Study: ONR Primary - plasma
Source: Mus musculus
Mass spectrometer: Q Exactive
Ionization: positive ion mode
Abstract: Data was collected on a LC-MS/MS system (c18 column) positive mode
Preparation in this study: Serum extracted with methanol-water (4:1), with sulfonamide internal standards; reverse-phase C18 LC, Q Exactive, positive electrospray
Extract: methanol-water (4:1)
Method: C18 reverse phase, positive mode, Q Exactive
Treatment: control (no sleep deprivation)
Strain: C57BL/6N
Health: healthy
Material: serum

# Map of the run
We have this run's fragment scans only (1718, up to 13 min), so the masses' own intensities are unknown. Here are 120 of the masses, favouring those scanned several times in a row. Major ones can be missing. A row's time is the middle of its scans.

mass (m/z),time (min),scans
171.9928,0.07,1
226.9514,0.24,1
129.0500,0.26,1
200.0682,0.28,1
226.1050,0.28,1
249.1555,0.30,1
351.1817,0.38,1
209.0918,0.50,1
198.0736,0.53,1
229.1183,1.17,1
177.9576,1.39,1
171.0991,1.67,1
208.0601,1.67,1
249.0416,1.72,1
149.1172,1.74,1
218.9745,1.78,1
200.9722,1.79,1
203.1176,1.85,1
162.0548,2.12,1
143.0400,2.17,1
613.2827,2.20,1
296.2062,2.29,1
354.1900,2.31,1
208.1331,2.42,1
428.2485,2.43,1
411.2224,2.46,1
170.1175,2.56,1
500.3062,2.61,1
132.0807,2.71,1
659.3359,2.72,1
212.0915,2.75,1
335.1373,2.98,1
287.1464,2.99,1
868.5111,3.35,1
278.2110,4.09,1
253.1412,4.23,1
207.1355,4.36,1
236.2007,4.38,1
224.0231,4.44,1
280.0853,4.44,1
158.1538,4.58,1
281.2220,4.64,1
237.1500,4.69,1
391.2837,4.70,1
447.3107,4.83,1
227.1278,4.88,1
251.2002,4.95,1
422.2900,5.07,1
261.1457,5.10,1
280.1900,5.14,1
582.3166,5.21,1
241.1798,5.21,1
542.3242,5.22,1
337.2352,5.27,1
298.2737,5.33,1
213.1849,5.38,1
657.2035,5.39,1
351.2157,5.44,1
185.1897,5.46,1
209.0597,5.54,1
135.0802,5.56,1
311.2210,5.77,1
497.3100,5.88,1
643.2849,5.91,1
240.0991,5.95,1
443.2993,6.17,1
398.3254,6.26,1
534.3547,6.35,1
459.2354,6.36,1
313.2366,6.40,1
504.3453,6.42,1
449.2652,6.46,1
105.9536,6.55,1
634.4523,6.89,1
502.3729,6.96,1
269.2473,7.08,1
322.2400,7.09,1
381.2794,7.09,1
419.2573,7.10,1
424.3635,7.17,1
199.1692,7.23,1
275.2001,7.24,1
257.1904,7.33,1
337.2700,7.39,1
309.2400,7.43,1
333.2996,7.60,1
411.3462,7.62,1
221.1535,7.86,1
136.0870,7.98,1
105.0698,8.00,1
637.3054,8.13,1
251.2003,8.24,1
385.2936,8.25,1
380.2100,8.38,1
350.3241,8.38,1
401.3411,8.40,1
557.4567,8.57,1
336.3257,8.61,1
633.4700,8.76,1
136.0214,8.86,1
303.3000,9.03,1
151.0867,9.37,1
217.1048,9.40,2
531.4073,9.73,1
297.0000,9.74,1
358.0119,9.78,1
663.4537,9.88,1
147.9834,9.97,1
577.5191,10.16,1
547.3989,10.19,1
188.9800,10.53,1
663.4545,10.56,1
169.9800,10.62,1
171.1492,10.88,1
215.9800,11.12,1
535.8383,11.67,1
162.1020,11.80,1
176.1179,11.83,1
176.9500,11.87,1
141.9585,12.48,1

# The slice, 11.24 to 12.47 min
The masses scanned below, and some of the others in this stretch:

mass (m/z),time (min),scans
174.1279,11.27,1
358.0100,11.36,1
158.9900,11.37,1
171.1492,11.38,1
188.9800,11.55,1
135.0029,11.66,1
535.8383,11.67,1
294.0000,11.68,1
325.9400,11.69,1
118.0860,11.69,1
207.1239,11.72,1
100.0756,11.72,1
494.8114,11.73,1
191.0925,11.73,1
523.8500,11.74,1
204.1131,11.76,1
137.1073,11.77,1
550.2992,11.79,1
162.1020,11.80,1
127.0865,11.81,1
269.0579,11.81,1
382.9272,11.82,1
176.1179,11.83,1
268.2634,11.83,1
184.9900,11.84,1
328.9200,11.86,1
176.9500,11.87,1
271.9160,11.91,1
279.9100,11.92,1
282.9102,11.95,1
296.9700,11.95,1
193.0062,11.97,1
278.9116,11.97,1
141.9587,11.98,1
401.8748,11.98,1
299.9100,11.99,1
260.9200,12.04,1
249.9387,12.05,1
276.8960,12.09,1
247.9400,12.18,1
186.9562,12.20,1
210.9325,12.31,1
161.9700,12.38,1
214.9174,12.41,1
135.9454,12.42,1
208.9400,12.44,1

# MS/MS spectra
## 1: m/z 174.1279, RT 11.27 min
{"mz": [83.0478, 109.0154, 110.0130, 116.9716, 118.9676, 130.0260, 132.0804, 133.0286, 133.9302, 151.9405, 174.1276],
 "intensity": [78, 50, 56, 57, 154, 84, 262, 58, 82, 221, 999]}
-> [M+H]+ of C12H15N; best candidate, uncertain: 2,2,4-Trimethyl-1,2-dihydroquinoline, CC1=CC(C)(C)Nc2ccccc21.

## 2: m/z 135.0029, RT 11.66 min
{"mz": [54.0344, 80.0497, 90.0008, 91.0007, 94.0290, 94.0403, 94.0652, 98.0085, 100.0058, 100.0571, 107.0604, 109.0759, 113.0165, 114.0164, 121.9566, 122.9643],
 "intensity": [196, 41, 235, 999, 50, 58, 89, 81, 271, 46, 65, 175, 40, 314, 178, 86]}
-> No confident match or formula.

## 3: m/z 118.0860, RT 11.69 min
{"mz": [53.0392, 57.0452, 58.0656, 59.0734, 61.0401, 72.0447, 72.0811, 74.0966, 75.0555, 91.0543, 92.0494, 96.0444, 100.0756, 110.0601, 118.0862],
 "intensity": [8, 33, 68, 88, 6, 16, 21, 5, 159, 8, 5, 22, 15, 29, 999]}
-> Composition C5H12NO2+; not identified further.

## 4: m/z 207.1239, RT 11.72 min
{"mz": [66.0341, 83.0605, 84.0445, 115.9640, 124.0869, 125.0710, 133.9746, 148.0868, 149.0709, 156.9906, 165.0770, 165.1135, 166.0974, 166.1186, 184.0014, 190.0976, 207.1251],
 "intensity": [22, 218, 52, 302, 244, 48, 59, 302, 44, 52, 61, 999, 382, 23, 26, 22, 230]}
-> Composition C10H15N4O+; not identified further. (p = 0.95).
Peak formulas, by exact mass: 207.1251 C10H15N4O+ (precursor); 166.0974 C8H12N3O+ (loss of C2H3N); 165.1135 C8H13N4+ (loss of C2H2O); 165.0770 C7H9N4O+ (loss of C3H6); 149.0709 C8H9N2O+ (loss of C2H6N2); 148.0868 C8H10N3+ (loss of C2H5NO); 125.0710 C6H9N2O+ (loss of C4H6N2); 124.0869 C6H10N3+ (loss of C4H5NO); 84.0445 C4H6NO+; 83.0605 C4H7N2+

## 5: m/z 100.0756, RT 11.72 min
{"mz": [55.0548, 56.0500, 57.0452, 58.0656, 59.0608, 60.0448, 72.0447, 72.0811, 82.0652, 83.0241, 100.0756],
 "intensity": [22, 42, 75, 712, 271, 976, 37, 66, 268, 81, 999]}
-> Composition C5H10NO+; not identified further. (p = 1.00).
Peak formulas, by exact mass: 100.0756 C5H10NO+ (precursor); 82.0652 C5H8N+ (loss of H2O); 72.0811 C4H10N+ (loss of CO); 60.0448 C2H6NO+ (loss of C3H4); 58.0656 C3H8N+ (loss of C2H2O); 56.0500 C3H6N+ (loss of C2H4O)

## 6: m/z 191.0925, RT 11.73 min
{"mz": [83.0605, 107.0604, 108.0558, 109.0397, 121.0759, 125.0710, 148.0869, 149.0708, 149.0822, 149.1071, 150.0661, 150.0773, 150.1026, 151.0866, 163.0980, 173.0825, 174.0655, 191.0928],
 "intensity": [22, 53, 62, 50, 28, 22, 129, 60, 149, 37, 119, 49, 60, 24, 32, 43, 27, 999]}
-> Composition C9H11N4O+; not identified further. (p = 0.99).
Peak formulas, by exact mass: 191.0928 C9H11N4O+ (precursor); 174.0655 C9H8N3O+ (loss of NH3); 173.0825 C9H9N4+ (loss of H2O); 163.0980 C8H11N4+ (loss of CO); 151.0866 C8H11N2O+ (loss of CN2); 150.0661 C7H8N3O+ (loss of C2H3N); 149.0822 C7H9N4+ (loss of C2H2O); 149.0708 C8H9N2O+ (loss of CH2N2); 148.0869 C8H10N3+ (loss of HNCO); 125.0710 C6H9N2O+ (loss of C3H2N2); 121.0759 C7H9N2+ (loss of C2H2N2O); 109.0397 C5H5N2O+ (loss of C4H6N2); 108.0558 C5H6N3+ (loss of C4H5NO); 107.0604 C6H7N2+ (loss of C3H4N2O); 83.0605 C4H7N2+

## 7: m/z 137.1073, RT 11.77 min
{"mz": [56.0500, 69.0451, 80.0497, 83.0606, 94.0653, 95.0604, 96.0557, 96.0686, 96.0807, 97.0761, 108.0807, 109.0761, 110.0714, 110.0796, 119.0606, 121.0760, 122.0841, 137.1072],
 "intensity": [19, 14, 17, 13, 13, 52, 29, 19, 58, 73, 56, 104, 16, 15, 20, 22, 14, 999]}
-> Composition C8H13N2+; not identified further. (p = 0.98).
Peak formulas, by exact mass: 137.1072 C8H13N2+ (precursor); 122.0841 C7H10N2+•; 121.0760 C7H9N2+ (loss of CH4); 109.0761 C6H9N2+ (loss of C2H4); 108.0807 C7H10N+ (loss of CH3N); 97.0761 C5H9N2+ (loss of C3H4); 96.0807 C6H10N+ (loss of C2H3N); 95.0604 C5H7N2+ (loss of C3H6); 94.0653 C6H8N+ (loss of C2H5N); 83.0606 C4H7N2+ (loss of C4H6); 80.0497 C5H6N+ (loss of C3H7N); 69.0451 C3H5N2+ (loss of C5H8); 56.0500 C3H6N+ (loss of C5H7N)

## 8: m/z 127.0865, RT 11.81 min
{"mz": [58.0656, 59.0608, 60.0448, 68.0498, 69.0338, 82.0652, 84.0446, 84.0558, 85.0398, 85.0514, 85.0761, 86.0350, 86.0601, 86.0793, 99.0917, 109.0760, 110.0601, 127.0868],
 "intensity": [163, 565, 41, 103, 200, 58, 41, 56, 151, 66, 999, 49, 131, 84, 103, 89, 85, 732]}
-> Composition C6H11N2O+; not identified further. (p = 1.00).
Peak formulas, by exact mass: 127.0868 C6H11N2O+ (precursor); 110.0601 C6H8NO+ (loss of NH3); 109.0760 C6H9N2+ (loss of H2O); 99.0917 C5H11N2+ (loss of CO); 86.0601 C4H8NO+ (loss of C2H3N); 85.0761 C4H9N2+ (loss of C2H2O); 85.0398 C3H5N2O+ (loss of C3H6); 84.0446 C4H6NO+ (loss of C2H5N); 82.0652 C5H8N+ (loss of CH3NO); 69.0338 C4H5O+ (loss of C2H6N2); 68.0498 C4H6N+ (loss of C2H5NO); 60.0448 C2H6NO+ (loss of C4H5N); 59.0608 C2H7N2+ (loss of C4H4O); 58.0656 C3H8N+ (loss of C3H3NO)

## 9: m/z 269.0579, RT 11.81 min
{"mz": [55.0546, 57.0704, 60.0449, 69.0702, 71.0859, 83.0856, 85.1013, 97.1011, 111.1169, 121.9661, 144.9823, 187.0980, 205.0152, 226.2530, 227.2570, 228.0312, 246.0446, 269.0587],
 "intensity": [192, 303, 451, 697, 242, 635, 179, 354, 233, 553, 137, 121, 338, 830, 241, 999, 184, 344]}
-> Low-mass fragments fit 83.0856 C6H11+, 71.0859 C5H11+, 69.0702 C5H9+, 60.0449 C2H6NO+, 57.0704 C4H9+, 55.0546 C4H7+.

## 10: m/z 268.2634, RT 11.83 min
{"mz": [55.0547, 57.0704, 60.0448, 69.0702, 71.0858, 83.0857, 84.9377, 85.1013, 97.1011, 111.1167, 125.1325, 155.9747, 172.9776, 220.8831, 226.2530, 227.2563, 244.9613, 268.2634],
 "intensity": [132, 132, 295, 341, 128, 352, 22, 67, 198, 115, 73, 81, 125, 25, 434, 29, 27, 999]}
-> C17H34NO+; most likely C17H33NO as [M+H]+. No structure assigned. (p = 0.77).
Peak formulas, by exact mass: 268.2634 C17H34NO+ (precursor); 226.2530 C15H32N+ (loss of C2H2O); 125.1325 C9H17+; 111.1167 C8H15+; 97.1011 C7H13+; 85.1013 C6H13+; 83.0857 C6H11+; 71.0858 C5H11+; 69.0702 C5H9+; 60.0448 C2H6NO+; 57.0704 C4H9+; 55.0547 C4H7+
Chance of each structure for C17H33NO [M+H]+: N-[(E)-pentadec-2-enyl]acetamide, CCCCCCCCCCCCC=CCNC(C)=O (0.26); not listed (0.74)

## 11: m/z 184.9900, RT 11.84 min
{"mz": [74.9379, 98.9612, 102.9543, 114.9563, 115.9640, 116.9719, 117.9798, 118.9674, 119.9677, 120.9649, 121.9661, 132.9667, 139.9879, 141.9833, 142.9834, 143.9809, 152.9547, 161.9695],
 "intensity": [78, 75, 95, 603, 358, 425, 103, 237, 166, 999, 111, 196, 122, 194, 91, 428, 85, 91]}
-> Reads as inorganic or metal-containing ion. (p = 0.80)

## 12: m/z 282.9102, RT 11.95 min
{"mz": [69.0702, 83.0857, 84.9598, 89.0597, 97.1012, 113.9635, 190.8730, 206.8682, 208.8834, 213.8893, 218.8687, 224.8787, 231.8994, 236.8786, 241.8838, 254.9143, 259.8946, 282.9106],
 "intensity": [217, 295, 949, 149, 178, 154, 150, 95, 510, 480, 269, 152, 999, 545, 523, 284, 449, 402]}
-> Reads as inorganic or metal-containing ion. (p = 0.80)

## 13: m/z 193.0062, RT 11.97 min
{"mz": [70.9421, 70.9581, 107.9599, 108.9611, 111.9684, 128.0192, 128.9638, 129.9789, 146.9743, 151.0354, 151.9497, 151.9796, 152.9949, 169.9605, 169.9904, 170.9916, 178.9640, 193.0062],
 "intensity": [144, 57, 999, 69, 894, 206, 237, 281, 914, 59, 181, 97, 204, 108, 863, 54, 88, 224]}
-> Reads as inorganic or metal-containing ion. (p = 0.80)

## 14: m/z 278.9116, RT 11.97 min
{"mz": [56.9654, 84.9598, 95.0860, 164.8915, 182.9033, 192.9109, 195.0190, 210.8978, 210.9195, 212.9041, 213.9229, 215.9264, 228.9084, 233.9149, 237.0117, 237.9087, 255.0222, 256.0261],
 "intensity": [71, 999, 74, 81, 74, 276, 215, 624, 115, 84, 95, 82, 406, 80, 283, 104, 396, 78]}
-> Reads as inorganic or metal-containing ion. (p = 0.80)

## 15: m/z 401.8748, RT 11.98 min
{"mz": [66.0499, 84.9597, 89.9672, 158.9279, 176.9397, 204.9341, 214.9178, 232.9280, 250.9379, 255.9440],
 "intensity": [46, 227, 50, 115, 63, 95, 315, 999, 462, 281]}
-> Reads as inorganic or metal-containing ion. (p = 0.80)

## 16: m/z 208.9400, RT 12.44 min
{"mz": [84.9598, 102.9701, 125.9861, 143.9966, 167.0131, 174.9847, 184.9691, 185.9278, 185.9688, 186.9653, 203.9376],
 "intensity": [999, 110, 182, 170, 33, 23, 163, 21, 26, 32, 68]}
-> Reads as inorganic or metal-containing ion. (p = 0.80)

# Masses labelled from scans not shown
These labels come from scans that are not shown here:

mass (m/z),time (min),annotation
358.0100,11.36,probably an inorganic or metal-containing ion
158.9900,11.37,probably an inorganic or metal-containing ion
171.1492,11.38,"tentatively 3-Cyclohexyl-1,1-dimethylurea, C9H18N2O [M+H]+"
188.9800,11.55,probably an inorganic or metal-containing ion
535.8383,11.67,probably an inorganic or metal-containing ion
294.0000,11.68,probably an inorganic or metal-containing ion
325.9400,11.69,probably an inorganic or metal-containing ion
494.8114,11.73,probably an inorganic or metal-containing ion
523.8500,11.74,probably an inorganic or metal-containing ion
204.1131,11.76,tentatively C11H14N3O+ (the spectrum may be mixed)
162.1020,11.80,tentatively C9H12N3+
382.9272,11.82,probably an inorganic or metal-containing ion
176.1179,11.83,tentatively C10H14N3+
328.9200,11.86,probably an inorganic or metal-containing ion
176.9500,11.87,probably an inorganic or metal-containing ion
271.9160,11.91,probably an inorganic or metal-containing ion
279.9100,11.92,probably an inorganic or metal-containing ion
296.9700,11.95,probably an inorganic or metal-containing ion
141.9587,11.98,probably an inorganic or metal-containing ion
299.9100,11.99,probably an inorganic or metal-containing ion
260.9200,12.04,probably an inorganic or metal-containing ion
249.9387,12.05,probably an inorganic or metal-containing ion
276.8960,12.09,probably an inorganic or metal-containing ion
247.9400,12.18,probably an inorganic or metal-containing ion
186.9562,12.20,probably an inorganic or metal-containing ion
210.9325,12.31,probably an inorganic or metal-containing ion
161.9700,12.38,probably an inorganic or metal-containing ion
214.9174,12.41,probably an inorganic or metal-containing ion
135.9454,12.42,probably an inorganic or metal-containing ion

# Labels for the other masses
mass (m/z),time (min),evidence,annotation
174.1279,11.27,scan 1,"tentatively 2,2,4-Trimethyl-1,2-dihydroquinoline, C12H15N [M+H]+, usually a lab contaminant"
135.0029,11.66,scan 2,unknown
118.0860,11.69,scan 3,probably C5H12NO2+
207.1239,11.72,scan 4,C10H15N4O+
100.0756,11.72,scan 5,C5H10NO+
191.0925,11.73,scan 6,C9H11N4O+
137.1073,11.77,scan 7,C8H13N2+
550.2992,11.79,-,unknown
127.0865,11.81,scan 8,C6H11N2O+
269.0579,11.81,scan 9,unknown
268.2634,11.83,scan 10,probably C17H33NO [M+H]+
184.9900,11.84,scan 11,probably an inorganic or metal-containing ion
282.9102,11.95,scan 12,probably an inorganic or metal-containing ion
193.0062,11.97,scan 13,probably an inorganic or metal-containing ion
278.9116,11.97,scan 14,probably an inorganic or metal-containing ion
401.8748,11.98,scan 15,probably an inorganic or metal-containing ion
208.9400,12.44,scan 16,probably an inorganic or metal-containing ion